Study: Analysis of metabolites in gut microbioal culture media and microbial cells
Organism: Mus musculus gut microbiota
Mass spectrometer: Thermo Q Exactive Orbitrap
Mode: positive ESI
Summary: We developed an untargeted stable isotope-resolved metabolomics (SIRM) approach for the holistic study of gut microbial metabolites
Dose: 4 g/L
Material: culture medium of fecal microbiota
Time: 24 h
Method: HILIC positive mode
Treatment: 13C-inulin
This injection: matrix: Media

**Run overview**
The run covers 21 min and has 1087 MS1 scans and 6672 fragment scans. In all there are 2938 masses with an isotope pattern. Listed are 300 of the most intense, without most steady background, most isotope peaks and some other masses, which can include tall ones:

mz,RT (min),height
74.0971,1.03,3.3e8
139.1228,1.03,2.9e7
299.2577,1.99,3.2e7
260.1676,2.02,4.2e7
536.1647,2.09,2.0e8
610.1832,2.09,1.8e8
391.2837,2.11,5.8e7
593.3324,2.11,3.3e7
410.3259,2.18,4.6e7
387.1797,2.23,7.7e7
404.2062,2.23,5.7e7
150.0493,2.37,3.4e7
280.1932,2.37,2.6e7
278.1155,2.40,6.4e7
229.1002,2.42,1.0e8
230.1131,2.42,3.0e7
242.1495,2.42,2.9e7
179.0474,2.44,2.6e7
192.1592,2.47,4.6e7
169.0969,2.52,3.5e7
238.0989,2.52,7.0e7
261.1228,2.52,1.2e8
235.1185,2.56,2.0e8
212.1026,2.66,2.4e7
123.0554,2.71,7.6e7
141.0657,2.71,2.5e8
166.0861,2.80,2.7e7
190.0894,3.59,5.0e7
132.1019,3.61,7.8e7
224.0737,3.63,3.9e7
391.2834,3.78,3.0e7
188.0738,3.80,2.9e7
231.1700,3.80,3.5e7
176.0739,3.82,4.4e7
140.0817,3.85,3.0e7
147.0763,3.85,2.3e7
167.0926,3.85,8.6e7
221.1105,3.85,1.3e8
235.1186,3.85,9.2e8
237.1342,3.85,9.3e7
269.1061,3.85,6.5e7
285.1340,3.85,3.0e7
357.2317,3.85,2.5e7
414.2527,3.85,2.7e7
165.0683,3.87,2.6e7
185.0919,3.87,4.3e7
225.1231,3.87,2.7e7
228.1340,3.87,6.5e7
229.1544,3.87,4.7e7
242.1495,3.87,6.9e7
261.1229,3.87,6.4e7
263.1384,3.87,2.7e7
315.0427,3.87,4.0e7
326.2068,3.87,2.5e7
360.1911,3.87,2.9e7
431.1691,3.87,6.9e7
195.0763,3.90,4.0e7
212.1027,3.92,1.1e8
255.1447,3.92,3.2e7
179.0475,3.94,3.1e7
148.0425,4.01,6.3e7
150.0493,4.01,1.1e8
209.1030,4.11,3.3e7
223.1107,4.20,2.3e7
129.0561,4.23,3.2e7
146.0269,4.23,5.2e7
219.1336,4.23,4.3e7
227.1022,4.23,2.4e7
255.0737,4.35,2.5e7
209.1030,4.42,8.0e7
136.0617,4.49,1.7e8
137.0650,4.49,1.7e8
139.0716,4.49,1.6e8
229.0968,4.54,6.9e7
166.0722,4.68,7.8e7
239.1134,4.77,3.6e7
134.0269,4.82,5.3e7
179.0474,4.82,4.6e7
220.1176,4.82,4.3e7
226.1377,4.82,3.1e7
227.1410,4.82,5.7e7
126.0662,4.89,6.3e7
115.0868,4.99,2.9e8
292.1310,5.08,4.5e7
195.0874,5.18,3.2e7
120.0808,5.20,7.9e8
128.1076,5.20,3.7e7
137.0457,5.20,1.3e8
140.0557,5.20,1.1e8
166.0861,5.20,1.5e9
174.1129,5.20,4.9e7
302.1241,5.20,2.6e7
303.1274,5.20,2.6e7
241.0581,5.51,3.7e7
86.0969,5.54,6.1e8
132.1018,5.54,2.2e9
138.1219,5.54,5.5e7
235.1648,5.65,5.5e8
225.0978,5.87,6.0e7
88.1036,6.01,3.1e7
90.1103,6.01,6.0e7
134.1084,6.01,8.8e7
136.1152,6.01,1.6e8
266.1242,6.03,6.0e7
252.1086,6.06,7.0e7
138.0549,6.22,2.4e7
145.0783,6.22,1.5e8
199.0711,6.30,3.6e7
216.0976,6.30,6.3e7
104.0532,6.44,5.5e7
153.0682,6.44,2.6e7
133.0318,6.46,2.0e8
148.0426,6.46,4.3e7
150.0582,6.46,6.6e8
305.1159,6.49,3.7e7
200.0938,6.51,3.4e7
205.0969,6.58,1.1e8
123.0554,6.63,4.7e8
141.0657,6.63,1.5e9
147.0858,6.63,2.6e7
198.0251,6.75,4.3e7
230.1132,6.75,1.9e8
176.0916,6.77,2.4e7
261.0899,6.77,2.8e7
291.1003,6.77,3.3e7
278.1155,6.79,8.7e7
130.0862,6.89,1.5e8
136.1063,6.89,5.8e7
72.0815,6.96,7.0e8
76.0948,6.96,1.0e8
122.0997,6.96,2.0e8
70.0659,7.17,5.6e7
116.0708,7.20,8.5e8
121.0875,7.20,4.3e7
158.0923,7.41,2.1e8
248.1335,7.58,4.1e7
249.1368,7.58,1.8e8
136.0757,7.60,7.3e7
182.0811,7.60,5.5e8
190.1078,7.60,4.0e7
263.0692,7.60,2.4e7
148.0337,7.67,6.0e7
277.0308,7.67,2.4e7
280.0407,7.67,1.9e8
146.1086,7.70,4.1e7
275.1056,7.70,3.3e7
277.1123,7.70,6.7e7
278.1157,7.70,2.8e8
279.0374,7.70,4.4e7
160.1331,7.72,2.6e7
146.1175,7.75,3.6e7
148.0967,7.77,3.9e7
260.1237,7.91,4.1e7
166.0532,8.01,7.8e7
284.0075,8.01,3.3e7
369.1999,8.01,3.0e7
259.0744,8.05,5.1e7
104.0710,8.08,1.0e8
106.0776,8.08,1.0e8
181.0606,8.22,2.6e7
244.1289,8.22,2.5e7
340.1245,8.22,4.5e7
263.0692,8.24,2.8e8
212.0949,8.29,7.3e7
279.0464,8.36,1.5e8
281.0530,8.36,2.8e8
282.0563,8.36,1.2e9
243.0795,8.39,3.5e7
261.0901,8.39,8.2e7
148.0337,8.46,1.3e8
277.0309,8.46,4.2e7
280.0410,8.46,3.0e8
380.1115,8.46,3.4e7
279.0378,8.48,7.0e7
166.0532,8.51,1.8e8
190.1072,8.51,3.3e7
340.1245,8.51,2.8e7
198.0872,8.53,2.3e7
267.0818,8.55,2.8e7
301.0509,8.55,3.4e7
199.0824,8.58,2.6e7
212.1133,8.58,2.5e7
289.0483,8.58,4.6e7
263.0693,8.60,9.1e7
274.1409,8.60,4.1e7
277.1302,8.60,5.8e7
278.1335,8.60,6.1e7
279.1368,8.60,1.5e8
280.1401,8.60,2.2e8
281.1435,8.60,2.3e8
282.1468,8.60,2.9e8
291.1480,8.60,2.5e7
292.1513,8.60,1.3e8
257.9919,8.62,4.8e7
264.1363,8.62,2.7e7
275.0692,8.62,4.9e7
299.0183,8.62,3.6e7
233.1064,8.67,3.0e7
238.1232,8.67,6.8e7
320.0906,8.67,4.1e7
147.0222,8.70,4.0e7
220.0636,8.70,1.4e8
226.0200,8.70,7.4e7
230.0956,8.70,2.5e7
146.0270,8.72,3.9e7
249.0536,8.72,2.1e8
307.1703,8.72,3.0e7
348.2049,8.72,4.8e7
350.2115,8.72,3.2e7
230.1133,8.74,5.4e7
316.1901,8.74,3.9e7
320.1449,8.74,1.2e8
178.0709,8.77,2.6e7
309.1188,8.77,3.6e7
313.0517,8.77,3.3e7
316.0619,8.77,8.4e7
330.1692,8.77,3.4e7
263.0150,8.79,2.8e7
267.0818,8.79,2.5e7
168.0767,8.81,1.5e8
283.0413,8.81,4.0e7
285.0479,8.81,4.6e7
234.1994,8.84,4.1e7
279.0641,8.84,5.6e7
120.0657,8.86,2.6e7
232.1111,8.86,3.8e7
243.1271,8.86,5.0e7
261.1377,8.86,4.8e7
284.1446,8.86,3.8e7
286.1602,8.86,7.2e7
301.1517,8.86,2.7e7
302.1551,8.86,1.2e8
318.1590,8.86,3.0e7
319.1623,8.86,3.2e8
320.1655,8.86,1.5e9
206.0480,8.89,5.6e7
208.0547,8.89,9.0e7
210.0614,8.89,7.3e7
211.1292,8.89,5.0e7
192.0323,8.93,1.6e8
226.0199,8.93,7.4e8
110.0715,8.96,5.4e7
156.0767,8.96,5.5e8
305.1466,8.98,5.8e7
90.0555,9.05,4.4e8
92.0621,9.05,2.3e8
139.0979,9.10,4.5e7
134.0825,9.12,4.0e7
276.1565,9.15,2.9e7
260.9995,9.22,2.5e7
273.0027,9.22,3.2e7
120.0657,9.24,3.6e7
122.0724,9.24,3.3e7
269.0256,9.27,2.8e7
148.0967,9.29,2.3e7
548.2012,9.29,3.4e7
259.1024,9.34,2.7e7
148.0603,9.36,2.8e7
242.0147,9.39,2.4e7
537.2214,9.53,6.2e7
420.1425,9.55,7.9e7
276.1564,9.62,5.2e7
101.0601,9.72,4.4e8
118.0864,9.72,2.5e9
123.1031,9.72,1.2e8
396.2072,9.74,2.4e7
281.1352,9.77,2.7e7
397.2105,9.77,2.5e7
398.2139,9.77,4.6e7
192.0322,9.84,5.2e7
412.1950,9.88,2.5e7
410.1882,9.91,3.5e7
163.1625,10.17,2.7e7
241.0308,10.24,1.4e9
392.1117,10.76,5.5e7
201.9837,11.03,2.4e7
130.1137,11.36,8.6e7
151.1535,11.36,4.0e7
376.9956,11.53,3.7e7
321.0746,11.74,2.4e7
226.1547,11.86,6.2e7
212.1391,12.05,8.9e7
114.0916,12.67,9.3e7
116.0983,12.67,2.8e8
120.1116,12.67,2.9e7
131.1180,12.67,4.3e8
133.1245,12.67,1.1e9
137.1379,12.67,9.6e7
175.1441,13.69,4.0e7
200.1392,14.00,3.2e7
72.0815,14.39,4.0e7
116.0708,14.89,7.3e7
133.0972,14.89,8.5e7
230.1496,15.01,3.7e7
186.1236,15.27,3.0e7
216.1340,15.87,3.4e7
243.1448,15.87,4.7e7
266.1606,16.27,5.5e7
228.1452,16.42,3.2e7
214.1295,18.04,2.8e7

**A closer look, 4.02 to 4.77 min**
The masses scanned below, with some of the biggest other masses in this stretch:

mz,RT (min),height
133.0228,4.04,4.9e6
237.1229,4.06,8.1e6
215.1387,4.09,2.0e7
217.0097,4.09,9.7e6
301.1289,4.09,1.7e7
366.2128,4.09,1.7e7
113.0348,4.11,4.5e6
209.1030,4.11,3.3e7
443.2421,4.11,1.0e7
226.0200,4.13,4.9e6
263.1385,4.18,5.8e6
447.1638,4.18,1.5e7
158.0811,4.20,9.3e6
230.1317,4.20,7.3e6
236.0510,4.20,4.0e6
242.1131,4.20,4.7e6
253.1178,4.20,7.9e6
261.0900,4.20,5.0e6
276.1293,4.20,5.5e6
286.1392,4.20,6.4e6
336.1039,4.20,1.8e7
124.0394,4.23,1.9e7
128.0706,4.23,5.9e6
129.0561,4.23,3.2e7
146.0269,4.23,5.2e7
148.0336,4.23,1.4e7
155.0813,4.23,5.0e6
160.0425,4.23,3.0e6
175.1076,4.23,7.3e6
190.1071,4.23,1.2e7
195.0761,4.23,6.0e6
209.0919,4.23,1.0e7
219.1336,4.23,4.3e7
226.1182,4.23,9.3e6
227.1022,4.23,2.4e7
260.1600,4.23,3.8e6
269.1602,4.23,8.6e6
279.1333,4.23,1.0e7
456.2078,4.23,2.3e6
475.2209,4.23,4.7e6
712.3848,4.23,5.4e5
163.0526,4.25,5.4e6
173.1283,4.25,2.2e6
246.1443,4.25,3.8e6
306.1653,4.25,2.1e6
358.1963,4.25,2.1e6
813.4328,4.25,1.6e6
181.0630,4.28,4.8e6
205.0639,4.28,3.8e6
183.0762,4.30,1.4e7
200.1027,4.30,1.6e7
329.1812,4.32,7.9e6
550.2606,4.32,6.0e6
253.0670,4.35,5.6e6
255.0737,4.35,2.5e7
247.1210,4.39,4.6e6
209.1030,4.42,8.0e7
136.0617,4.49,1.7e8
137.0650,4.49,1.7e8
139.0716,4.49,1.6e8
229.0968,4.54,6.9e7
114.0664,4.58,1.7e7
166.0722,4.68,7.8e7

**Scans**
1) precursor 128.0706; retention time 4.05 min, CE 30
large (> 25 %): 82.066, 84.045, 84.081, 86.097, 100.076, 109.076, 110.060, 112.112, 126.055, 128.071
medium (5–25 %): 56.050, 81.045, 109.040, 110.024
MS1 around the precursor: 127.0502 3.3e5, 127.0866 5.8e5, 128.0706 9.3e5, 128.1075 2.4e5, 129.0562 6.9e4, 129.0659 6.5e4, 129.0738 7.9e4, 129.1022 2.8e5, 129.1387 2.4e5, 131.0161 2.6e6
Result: Ion formula C6H10NO2+; adduct and structure open.
Fragment ions: 128.071 C6H10NO2+ precursor; 110.060 C6H8NO+ loss of H2O; 100.076 C5H10NO+ loss of CO; 84.081 C5H10N+ loss of CO2; 84.045 C4H6NO+ loss of C2H4O; 82.066 C5H8N+ loss of CH2O2; 56.050 C3H6N+ loss of C3H4O2

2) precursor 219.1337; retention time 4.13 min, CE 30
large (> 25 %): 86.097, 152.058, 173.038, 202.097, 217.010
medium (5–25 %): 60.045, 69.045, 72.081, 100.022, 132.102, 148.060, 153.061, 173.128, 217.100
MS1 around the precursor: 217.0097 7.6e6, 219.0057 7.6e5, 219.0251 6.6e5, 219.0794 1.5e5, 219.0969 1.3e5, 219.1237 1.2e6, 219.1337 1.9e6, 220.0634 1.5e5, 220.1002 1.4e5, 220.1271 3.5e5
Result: C9H19N2O4+; most likely C9H18N2O4 as [M+H]+. No structure assigned. Likely class: Carboxylic acids and derivatives.
Fragment ions: 173.128 C8H17N2O2+ loss of CH2O2; 148.060 C5H10NO4+ loss of C4H9N; 132.102 C6H14NO2+ loss of C3H5NO2; 86.097 C5H12N+ loss of C4H7NO4; 72.081 C4H10N+ loss of C5H9NO4; 69.045 C3H5N2+ loss of C6H14O4; 60.045 C2H6NO+ loss of C7H13NO3

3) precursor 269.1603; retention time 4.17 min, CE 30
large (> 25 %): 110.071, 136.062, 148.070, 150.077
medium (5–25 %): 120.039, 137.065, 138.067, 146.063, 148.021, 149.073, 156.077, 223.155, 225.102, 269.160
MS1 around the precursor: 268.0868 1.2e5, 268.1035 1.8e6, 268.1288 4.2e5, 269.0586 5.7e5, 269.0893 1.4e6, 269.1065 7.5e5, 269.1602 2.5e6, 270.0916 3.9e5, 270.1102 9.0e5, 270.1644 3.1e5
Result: [M+H]+ of C12H20N4O3; a weak lead is Histidinyl-Isoleucine, CCC(C)C(NC(=O)C(N)Cc1c[nH]cn1)C(=O)O or something close to it. The spectrum may be mixed.

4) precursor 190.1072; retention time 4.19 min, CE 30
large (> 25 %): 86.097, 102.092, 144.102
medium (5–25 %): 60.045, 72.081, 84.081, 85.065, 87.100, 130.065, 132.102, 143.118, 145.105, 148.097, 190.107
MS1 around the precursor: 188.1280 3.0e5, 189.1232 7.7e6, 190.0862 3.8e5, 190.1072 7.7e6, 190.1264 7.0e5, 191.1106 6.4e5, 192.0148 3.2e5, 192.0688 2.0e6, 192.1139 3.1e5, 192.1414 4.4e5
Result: Ion formula C8H16NO4+; adduct and structure open. Likely class: Carboxylic acids and derivatives.
Fragment ions: 190.107 C8H16NO4+ precursor; 148.097 C6H14NO3+ loss of C2H2O; 144.102 C7H14NO2+ loss of CH2O2; 132.102 C6H14NO2+ loss of C2H2O2; 102.092 C5H12NO+ loss of C3H4O3; 86.097 C5H12N+ loss of C3H4O4; 85.065 C5H9O+ loss of C3H7NO3; 84.081 C5H10N+ loss of C3H6O4; 72.081 C4H10N+ loss of C4H6O4; 60.045 C2H6NO+ loss of C6H10O3

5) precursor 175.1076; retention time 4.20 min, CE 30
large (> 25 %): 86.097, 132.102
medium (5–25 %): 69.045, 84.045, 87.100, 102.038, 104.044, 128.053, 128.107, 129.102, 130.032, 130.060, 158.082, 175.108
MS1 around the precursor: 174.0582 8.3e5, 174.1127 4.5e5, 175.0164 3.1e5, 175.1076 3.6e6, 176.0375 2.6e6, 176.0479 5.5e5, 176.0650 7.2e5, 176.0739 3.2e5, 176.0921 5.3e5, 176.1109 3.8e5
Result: C7H15N2O3+; most likely C7H14N2O3 as [M+H]+. No structure assigned. Likely class: Carboxylic acids and derivatives.
Fragment ions: 175.108 C7H15N2O3+ precursor; 158.082 C7H12NO3+ loss of NH3; 132.102 C6H14NO2+ loss of HNCO; 129.102 C6H13N2O+ loss of CH2O2; 86.097 C5H12N+ loss of C2H3NO3; 84.045 C4H6NO+ loss of C3H9NO2; 69.045 C3H5N2+ loss of C4H10O3

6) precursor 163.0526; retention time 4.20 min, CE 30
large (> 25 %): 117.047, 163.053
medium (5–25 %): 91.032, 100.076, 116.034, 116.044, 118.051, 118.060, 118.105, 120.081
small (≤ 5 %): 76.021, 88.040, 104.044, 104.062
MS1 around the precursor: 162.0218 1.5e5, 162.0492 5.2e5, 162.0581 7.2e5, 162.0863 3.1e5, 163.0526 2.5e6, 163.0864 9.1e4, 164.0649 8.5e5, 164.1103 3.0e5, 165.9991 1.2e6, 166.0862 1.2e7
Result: Ion formula C5H11N2O2S+; adduct and structure open. This ion alone may not settle the call.
Fragment ions: 163.053 C5H11N2O2S+ precursor; 117.047 C4H9N2S+ loss of CH2O2; 100.076 C5H10NO+ loss of HNOS; 91.032 C2H7N2S+ loss of C3H4O2; 88.040 C3H6NO2+ loss of C2H5NS; 76.021 C2H6NS+ loss of C3H5NO2

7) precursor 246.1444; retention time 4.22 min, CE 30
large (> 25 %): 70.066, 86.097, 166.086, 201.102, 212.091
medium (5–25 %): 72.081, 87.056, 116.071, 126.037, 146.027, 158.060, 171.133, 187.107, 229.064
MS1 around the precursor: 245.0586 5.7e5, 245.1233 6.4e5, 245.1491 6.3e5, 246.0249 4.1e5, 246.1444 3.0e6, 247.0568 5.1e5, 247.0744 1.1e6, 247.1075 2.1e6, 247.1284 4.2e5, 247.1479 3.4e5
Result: C10H20N3O4+; most likely C10H19N3O4 as [M+H]+. No structure assigned. Likely class: Carboxylic acids and derivatives.
Fragment ions: 187.107 C8H15N2O3+ loss of C2H5NO; 166.086 C9H12NO2+; 116.071 C5H10NO2+ loss of C5H10N2O2; 87.056 C3H7N2O+ loss of C7H13NO3; 86.097 C5H12N+ loss of C5H8N2O4; 72.081 C4H10N+ loss of C6H10N2O4; 70.066 C4H8N+ loss of C6H12N2O4

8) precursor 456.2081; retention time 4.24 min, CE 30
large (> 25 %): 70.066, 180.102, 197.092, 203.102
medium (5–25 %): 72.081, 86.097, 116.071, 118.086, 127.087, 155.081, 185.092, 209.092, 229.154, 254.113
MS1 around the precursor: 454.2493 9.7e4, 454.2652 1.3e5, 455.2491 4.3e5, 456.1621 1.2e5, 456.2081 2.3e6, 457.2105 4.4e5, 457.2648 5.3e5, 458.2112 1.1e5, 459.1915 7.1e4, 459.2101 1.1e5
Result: C19H30N5O8+; most likely C19H29N5O8 as [M+H]+. No structure assigned. Likely class: Polypeptides.
Fragment ions: 254.113 C11H16N3O4+; 229.154 C11H21N2O3+; 209.092 C10H13N2O3+; 203.102 C8H15N2O4+; 197.092 C9H13N2O3+; 185.092 C8H13N2O3+; 180.102 C10H14NO2+; 155.081 C7H11N2O2+; 127.087 C6H11N2O+; 118.086 C5H12NO2+; 116.071 C5H10NO2+; 86.097 C5H12N+; 72.081 C4H10N+; 70.066 C4H8N+
Chance of each structure for C19H29N5O8 [M+H]+: CC(=O)NCC(=O)N1CCCC1C(=O)NCC(=O)N1CCCC1C(=O)NC(CO)C(=O)O (in silico): 0.13; something else: 0.87

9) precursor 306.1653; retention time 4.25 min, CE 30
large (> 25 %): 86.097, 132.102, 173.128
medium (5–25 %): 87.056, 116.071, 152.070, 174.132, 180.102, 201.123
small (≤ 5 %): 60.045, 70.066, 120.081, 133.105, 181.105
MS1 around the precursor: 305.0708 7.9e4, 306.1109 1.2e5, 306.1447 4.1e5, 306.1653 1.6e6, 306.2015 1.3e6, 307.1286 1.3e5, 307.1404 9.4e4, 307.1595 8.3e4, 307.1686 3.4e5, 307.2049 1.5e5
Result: C12H24N3O6+; most likely C12H23N3O6 as [M+H]+. No structure assigned. Likely class: Polypeptides. The spectrum may be mixed.
Fragment ions: 201.123 C9H17N2O3+ loss of C3H7NO3; 180.102 C10H14NO2+; 173.128 C8H17N2O2+ loss of C4H7NO4; 152.070 C8H10NO2+; 132.102 C6H14NO2+ loss of C6H10N2O4; 116.071 C5H10NO2+ loss of C7H14N2O4; 87.056 C3H7N2O+; 86.097 C5H12N+; 70.066 C4H8N+; 60.045 C2H6NO+
Chance of each structure for C12H23N3O6 [M+H]+: Ser-Leu-Ser, CC(C)CC(NC(=O)C(N)CO)C(=O)NC(CO)C(=O)O: 0.16; Ser-Ile-Ser, CCC(C)C(NC(=O)C(N)CO)C(=O)NC(CO)C(=O)O: 0.04; something else: 0.80

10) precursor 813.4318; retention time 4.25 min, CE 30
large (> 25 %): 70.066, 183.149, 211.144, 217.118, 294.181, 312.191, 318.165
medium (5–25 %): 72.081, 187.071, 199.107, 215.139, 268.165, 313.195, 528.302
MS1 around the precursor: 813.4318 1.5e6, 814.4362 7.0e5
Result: C36H61N8O13+; most likely C36H60N8O13 as [M+H]+. No structure assigned.
Fragment ions: 217.118 C9H17N2O4+; 215.139 C10H19N2O3+; 211.144 C11H19N2O2+; 199.107 C9H15N2O3+; 187.071 C7H11N2O4+; 183.149 C10H19N2O+; 72.081 C4H10N+; 70.066 C4H8N+

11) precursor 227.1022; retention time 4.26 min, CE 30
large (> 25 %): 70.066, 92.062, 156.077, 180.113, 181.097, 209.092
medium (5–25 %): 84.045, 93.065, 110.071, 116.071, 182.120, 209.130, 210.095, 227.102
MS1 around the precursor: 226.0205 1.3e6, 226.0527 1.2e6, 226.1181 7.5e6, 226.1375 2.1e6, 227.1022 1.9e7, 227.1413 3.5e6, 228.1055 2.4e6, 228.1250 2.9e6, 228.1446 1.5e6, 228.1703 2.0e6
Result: [M+H]+ of C10H14N2O4; a weak lead is Cyclo(Pro-Glu), O=C(O)CCC1NC(=O)C2CCCN2C1=O or something close to it. Likely class: Carboxylic acids and derivatives.
Fragment ions: 227.102 C10H15N2O4+ precursor; 209.092 C10H13N2O3+ loss of H2O; 181.097 C9H13N2O2+ loss of CH2O2; 116.071 C5H10NO2+ loss of C5H5NO2; 92.062 C7H8+•; 84.045 C4H6NO+ loss of C6H9NO3; 70.066 C4H8N+ loss of C6H7NO4
Chance of each structure for C10H14N2O4 [M+H]+: Cyclo(Pro-Glu), O=C(O)CCC1NC(=O)C2CCCN2C1=O: 0.29; something else: 0.71

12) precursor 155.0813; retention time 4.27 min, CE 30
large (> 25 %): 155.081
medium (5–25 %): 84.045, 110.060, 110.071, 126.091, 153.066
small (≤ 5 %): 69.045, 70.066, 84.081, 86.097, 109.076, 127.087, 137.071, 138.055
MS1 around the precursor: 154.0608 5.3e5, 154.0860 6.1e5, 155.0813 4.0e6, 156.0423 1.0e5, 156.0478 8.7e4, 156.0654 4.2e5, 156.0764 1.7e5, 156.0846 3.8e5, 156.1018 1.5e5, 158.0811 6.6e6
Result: Ion formula C7H11N2O2+; adduct and structure open.
Fragment ions: 155.081 C7H11N2O2+ precursor; 138.055 C7H8NO2+ loss of NH3; 137.071 C7H9N2O+ loss of H2O; 127.087 C6H11N2O+ loss of CO; 110.060 C6H8NO+ loss of CH3NO; 109.076 C6H9N2+ loss of CH2O2; 84.081 C5H10N+ loss of C2HNO2; 84.045 C4H6NO+ loss of C3H5NO; 70.066 C4H8N+ loss of C3H3NO2; 69.045 C3H5N2+ loss of C4H6O2

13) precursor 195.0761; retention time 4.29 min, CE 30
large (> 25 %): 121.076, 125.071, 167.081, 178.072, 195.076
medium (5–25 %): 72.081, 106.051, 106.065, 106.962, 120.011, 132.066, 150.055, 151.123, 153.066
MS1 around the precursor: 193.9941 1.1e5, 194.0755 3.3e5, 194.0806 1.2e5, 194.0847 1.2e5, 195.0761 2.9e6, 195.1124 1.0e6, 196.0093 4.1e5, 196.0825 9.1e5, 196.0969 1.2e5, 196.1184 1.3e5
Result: Ion formula C9H11N2O3+; adduct and structure open.
Fragment ions: 195.076 C9H11N2O3+ precursor; 167.081 C8H11N2O2+ loss of CO; 153.066 C7H9N2O2+ loss of C2H2O; 150.055 C8H8NO2+ loss of CH3NO; 125.071 C6H9N2O+ loss of C3H2O2; 121.076 C7H9N2+ loss of C2H2O3; 106.065 C7H8N+ loss of C2H3NO3; 106.051 C3H8NO3+ loss of C6H3N

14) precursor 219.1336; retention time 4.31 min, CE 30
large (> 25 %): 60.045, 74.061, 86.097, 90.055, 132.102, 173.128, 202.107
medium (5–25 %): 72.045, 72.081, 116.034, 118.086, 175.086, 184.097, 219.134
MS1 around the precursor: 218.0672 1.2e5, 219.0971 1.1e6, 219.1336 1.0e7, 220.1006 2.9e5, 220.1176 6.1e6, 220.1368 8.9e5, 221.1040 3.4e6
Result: [M+H]+ of C9H18N2O4; a weak lead is Serylleucine, CC(C)CC(NC(=O)C(N)CO)C(=O)O or something close to it. Likely class: Carboxylic acids and derivatives.
Fragment ions: 219.134 C9H19N2O4+ precursor; 202.107 C9H16NO4+ loss of NH3; 184.097 C9H14NO3+ loss of H2O + NH3; 173.128 C8H17N2O2+ loss of CH2O2; 132.102 C6H14NO2+ loss of C3H5NO2; 118.086 C5H12NO2+ loss of C4H7NO2; 116.034 C4H6NO3+ loss of C5H13NO; 90.055 C3H8NO2+ loss of C6H11NO2; 86.097 C5H12N+ loss of C4H7NO4; 74.061 C3H8NO+ loss of C6H11NO3; 72.081 C4H10N+ loss of C5H9NO4; 72.045 C3H6NO+ loss of C6H13NO3; 60.045 C2H6NO+ loss of C7H13NO3
Chance of each structure for C9H18N2O4 [M+H]+: Serylleucine, CC(C)CC(NC(=O)C(N)CO)C(=O)O: 0.20; Ser-Ile, CCC(C)C(NC(=O)C(N)CO)C(=O)O: 0.19; something else: 0.61

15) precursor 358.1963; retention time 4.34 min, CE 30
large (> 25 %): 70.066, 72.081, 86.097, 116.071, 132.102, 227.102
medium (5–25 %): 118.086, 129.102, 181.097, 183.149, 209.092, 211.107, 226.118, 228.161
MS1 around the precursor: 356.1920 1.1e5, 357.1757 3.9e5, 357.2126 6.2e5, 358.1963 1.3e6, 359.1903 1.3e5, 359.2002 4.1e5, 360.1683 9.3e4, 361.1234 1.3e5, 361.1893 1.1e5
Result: C16H28N3O6+; most likely C16H27N3O6 as [M+H]+. No structure assigned.
Fragment ions: 228.161 C15H20N2+•; 227.102 C10H15N2O4+ loss of C6H13NO2; 226.118 C10H16N3O3+ loss of C6H12O3; 211.107 C10H15N2O3+ loss of C6H13NO3; 209.092 C10H13N2O3+ loss of C6H15NO3; 183.149 C10H19N2O+ loss of C6H9NO5; 181.097 C9H13N2O2+ loss of C7H15NO4; 132.102 C6H14NO2+; 129.102 C6H13N2O+; 118.086 C5H12NO2+; 116.071 C5H10NO2+; 86.097 C5H12N+; 72.081 C4H10N+; 70.066 C4H8N+

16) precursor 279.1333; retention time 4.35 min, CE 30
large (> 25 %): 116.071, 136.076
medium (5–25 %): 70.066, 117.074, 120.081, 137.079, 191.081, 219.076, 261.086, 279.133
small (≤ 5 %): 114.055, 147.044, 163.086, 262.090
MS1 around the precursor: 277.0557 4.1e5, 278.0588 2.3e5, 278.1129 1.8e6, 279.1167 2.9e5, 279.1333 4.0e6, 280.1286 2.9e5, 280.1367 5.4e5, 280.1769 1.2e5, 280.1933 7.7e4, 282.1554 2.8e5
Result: Level 3: C14H18N2O4 | [M+H]+ | tyrosyl-proline or isomer | NC(Cc1ccc(O)cc1)C(=O)N1CCCC1C(=O)O. Belongs to Carboxylic acids and derivatives.
Fragment ions: 279.133 C14H19N2O4+ precursor; 147.044 C9H7O2+ loss of C5H12N2O2; 136.076 C8H10NO+ loss of C6H9NO3; 120.081 C8H10N+ loss of C6H9NO4; 116.071 C5H10NO2+ loss of C9H9NO2; 114.055 C5H8NO2+ loss of C9H11NO2; 70.066 C4H8N+

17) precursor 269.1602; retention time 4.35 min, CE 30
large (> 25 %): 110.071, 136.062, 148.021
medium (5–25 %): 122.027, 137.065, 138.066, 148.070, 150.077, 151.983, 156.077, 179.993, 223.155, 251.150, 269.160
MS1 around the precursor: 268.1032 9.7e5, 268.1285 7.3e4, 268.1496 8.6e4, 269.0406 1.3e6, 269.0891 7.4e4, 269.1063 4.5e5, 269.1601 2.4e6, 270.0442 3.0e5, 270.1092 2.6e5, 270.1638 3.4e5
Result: [M+H]+ of C12H20N4O3; a weak lead is Histidinyl-Isoleucine, CCC(C)C(NC(=O)C(N)Cc1c[nH]cn1)C(=O)O or something close to it.

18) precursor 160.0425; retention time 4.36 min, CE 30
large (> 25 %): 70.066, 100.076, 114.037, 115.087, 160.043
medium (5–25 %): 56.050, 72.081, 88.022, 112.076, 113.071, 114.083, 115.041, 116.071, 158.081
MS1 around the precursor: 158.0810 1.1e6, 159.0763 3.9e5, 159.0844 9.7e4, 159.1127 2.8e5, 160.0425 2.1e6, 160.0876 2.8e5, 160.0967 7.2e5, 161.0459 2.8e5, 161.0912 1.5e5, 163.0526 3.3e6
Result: Ion formula C6H10NO2S+; adduct and structure open. Likely class: Carboxylic acids and derivatives.
Fragment ions: 160.043 C6H10NO2S+ precursor; 116.071 C5H10NO2+ loss of CS; 114.037 C5H8NS+ loss of CH2O2; 112.076 C6H10NO+ loss of OS; 100.076 C5H10NO+ loss of COS; 88.022 C3H6NS+ loss of C3H4O2; 72.081 C4H10N+ loss of C2O2S; 70.066 C4H8N+ loss of C2H2O2S; 56.050 C3H6N+ loss of C3H4O2S

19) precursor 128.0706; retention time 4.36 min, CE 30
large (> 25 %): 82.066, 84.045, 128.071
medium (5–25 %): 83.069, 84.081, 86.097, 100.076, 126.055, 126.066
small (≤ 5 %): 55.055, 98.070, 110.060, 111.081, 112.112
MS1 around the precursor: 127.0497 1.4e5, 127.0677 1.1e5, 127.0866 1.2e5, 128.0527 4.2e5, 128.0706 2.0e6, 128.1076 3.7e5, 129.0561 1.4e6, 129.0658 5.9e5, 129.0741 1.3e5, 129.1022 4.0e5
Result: Ion formula C6H10NO2+; adduct and structure open.
Fragment ions: 128.071 C6H10NO2+ precursor; 100.076 C5H10NO+ loss of CO; 84.081 C5H10N+ loss of CO2; 84.045 C4H6NO+ loss of C2H4O; 82.066 C5H8N+ loss of CH2O2; 55.055 C4H7+ loss of C2H3NO2

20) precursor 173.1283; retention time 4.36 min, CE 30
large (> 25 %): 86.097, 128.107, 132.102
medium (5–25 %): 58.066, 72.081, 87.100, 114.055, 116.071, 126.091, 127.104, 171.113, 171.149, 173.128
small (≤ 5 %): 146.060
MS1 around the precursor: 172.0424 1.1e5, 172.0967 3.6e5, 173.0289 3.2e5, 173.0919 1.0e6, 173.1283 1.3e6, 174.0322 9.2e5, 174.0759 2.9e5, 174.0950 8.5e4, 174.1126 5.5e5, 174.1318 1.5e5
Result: Ion formula C8H17N2O2+; adduct and structure open. Likely class: Carboxylic acids and derivatives. May be an in-source fragment.
Fragment ions: 173.128 C8H17N2O2+ precursor; 132.102 C6H14NO2+ loss of C2H3N; 128.107 C7H14NO+ loss of CH3NO; 126.091 C7H12NO+ loss of CH5NO; 116.071 C5H10NO2+ loss of C3H7N; 114.055 C5H8NO2+ loss of C3H9N; 86.097 C5H12N+ loss of C3H5NO2; 72.081 C4H10N+ loss of C4H7NO2; 58.066 C3H8N+ loss of C5H9NO2

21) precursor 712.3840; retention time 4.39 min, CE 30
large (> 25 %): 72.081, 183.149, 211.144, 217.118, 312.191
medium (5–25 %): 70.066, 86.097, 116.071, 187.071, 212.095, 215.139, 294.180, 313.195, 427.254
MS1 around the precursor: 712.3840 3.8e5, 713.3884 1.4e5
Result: Best ion formula, uncertain: C32H54N7O11+.
Fragment ions: 217.118 C9H17N2O4+; 215.139 C10H19N2O3+; 212.095 C13H12N2O+•; 211.144 C11H19N2O2+; 187.071 C7H11N2O4+; 183.149 C10H19N2O+; 116.071 C5H10NO2+; 86.097 C5H12N+; 72.081 C4H10N+; 70.066 C4H8N+

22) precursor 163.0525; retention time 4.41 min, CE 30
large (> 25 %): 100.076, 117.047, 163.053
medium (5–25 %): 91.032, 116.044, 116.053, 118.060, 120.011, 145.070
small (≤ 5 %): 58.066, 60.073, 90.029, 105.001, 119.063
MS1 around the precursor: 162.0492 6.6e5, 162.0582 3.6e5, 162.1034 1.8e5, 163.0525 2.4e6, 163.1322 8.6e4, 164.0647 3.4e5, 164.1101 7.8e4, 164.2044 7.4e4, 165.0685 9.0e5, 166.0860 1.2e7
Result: Best ion formula, uncertain: C5H11N2O2S+. This ion alone may not settle the call.
Fragment ions: 163.053 C5H11N2O2S+ precursor; 120.011 C3H6NO2S+ loss of C2H5N; 117.047 C4H9N2S+ loss of CH2O2; 100.076 C5H10NO+ loss of HNOS; 91.032 C2H7N2S+ loss of C3H4O2

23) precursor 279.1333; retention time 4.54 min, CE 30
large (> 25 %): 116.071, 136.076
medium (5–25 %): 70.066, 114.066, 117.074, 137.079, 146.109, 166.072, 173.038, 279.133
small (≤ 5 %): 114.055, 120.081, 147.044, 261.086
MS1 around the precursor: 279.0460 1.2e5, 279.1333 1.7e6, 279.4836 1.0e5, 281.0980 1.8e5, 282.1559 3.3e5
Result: Formula C14H18N2O4, ion [M+H]+. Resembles tyrosyl-proline (C1CCN(C(=O)C(N)Cc2ccc(O)cc2)C1C(=O)O) but not peak for peak; possibly an isomer. Class: Organic acids and derivatives / Carboxylic acids and derivatives.
Fragment ions: 279.133 C14H19N2O4+ precursor; 147.044 C9H7O2+ loss of C5H12N2O2; 136.076 C8H10NO+ loss of C6H9NO3; 120.081 C8H10N+ loss of C6H9NO4; 116.071 C5H10NO2+ loss of C9H9NO2; 114.055 C5H8NO2+ loss of C9H11NO2; 70.066 C4H8N+

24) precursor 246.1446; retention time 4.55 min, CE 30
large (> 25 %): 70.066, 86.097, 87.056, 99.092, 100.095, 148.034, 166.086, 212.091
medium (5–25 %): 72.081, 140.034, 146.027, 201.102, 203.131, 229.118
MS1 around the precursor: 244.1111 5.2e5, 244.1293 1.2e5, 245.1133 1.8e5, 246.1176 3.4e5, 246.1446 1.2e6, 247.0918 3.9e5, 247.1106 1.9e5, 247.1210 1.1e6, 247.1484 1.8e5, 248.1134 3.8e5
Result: C10H20N3O4+; most likely C10H19N3O4 as [M+H]+. No structure assigned. Likely class: Carboxylic acids and derivatives.
Fragment ions: 229.118 C10H17N2O4+ loss of NH3; 166.086 C9H12NO2+; 99.092 C5H11N2+ loss of C5H9NO4; 87.056 C3H7N2O+ loss of C7H13NO3; 86.097 C5H12N+ loss of C5H8N2O4; 72.081 C4H10N+ loss of C6H10N2O4; 70.066 C4H8N+ loss of C6H12N2O4

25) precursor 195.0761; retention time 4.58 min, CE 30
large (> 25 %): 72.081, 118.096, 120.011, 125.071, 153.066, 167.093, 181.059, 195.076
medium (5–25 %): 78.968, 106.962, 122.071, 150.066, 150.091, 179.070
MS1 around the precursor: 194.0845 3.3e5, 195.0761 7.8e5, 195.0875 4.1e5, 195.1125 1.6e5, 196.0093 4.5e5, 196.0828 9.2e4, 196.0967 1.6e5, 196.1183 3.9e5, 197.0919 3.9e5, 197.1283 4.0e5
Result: Best ion formula, uncertain: C9H11N2O3+.

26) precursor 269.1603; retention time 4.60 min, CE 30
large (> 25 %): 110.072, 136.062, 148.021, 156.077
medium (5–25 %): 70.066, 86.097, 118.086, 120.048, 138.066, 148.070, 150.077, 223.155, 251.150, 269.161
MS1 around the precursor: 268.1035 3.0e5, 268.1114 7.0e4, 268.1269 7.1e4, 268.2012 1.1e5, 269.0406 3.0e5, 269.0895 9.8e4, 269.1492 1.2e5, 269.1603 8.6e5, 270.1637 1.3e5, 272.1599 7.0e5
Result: [M+H]+ of C12H20N4O3; a weak lead is Histidinyl-Isoleucine, CCC(C)C(NC(=O)C(N)Cc1c[nH]cn1)C(=O)O or something close to it. Likely class: Carboxylic acids and derivatives.
Fragment ions: 269.161 C12H21N4O3+ precursor; 251.150 C12H19N4O2+ loss of H2O; 223.155 C11H19N4O+ loss of CH2O2; 156.077 C6H10N3O2+ loss of C6H11NO; 118.086 C5H12NO2+ loss of C7H9N3O; 110.072 C5H8N3+ loss of C7H13NO3; 86.097 C5H12N+ loss of C7H9N3O3; 70.066 C4H8N+ loss of C8H13N3O3

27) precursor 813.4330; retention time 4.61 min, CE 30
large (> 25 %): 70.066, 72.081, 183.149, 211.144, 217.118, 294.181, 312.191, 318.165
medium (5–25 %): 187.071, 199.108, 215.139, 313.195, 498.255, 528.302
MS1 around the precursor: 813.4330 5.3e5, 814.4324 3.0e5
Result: C36H61N8O13+; most likely C36H60N8O13 as [M+H]+. No structure assigned.
Fragment ions: 312.191 C15H26N3O4+; 294.181 C15H24N3O3+; 217.118 C9H17N2O4+; 215.139 C10H19N2O3+; 211.144 C11H19N2O2+; 199.108 C9H15N2O3+; 187.071 C7H11N2O4+; 183.149 C10H19N2O+; 72.081 C4H10N+; 70.066 C4H8N+

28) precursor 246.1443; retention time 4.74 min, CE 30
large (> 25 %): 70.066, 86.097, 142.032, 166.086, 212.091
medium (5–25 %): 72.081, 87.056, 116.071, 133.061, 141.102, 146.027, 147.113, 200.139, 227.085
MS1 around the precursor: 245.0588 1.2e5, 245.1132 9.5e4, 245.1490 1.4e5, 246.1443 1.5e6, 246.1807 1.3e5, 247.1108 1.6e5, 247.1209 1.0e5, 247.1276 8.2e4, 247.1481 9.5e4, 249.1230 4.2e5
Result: C10H20N3O4+; most likely C10H19N3O4 as [M+H]+. No structure assigned. Likely class: Carboxylic acids and derivatives.
Fragment ions: 200.139 C9H18N3O2+ loss of CH2O2; 166.086 C9H12NO2+; 147.113 C6H15N2O2+ loss of C4H5NO2; 141.102 C7H13N2O+ loss of C3H7NO3; 133.061 C4H9N2O3+ loss of C6H11NO; 116.071 C5H10NO2+ loss of C5H10N2O2; 87.056 C3H7N2O+ loss of C7H13NO3; 86.097 C5H12N+ loss of C5H8N2O4; 72.081 C4H10N+ loss of C6H10N2O4; 70.066 C4H8N+ loss of C6H12N2O4

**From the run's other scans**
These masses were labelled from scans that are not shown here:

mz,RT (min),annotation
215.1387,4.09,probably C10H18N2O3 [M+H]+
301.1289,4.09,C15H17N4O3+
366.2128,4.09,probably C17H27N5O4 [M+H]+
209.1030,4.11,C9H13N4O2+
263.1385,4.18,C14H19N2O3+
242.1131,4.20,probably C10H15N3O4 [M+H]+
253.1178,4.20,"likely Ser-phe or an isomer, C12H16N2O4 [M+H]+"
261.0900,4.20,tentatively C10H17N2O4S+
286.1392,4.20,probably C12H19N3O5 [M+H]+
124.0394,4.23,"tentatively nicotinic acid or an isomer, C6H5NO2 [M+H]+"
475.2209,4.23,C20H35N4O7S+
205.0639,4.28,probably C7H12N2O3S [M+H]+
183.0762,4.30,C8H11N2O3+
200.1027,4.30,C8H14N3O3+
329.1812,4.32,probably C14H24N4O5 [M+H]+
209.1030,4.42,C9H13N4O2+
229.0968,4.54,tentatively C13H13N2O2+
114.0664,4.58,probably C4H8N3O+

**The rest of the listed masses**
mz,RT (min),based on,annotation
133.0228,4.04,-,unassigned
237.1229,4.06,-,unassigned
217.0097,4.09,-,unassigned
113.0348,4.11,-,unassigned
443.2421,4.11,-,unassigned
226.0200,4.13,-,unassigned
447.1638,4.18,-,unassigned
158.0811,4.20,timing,probably [M+H-NH3]+ of the molecule that gives 175.1076 (C7H14N2O3)
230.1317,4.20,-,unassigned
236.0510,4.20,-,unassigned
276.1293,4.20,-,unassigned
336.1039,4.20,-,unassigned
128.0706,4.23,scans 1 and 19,C6H10NO2+
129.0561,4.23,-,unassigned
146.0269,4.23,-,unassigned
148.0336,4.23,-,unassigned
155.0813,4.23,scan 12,C7H11N2O2+
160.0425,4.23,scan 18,C6H10NO2S+
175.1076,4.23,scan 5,probably C7H14N2O3 [M+H]+
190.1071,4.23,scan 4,C8H16NO4+
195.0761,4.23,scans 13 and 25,C9H11N2O3+
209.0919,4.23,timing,probably [M+H-H2O]+ of the molecule that gives 227.1022 (tentatively Cyclo(Pro-Glu) or an isomer)
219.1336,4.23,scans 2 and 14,"tentatively Serylleucine or an isomer, C9H18N2O4 [M+H]+"
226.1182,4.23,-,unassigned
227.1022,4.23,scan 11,"tentatively Cyclo(Pro-Glu) or an isomer, C10H14N2O4 [M+H]+"
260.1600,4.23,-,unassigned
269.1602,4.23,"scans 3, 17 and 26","tentatively Histidinyl-Isoleucine or an isomer, C12H20N4O3 [M+H]+ (the spectrum may be mixed)"
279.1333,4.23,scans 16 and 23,"tentatively tyrosyl-proline or an isomer, C14H18N2O4 [M+H]+"
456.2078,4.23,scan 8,probably C19H29N5O8 [M+H]+
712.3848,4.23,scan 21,tentatively C32H54N7O11+
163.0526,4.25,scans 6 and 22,probably C5H11N2O2S+
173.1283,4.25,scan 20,C8H17N2O2+
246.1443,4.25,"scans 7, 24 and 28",probably C10H19N3O4 [M+H]+
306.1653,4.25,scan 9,probably C12H23N3O6 [M+H]+ (the spectrum may be mixed)
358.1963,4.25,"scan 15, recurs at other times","probably C16H27N3O6 [M+H]+ (perhaps background, or a peak's tail)"
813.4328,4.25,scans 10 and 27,probably C36H60N8O13 [M+H]+
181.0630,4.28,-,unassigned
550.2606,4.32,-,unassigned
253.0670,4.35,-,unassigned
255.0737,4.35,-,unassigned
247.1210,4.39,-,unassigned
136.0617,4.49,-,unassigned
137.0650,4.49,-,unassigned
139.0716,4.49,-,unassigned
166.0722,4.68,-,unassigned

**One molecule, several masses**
- At 4.23 min, 2 masses probably come from one molecule, tentatively Cyclo(Pro-Glu) or an isomer (C10H14N2O4): 227.1022 [M+H]+ and 209.0919 [M+H-H2O]+.
- At 4.23 min, 2 masses probably come from one molecule, C7H14N2O3: 175.1076 [M+H]+ and 158.0811 [M+H-NH3]+.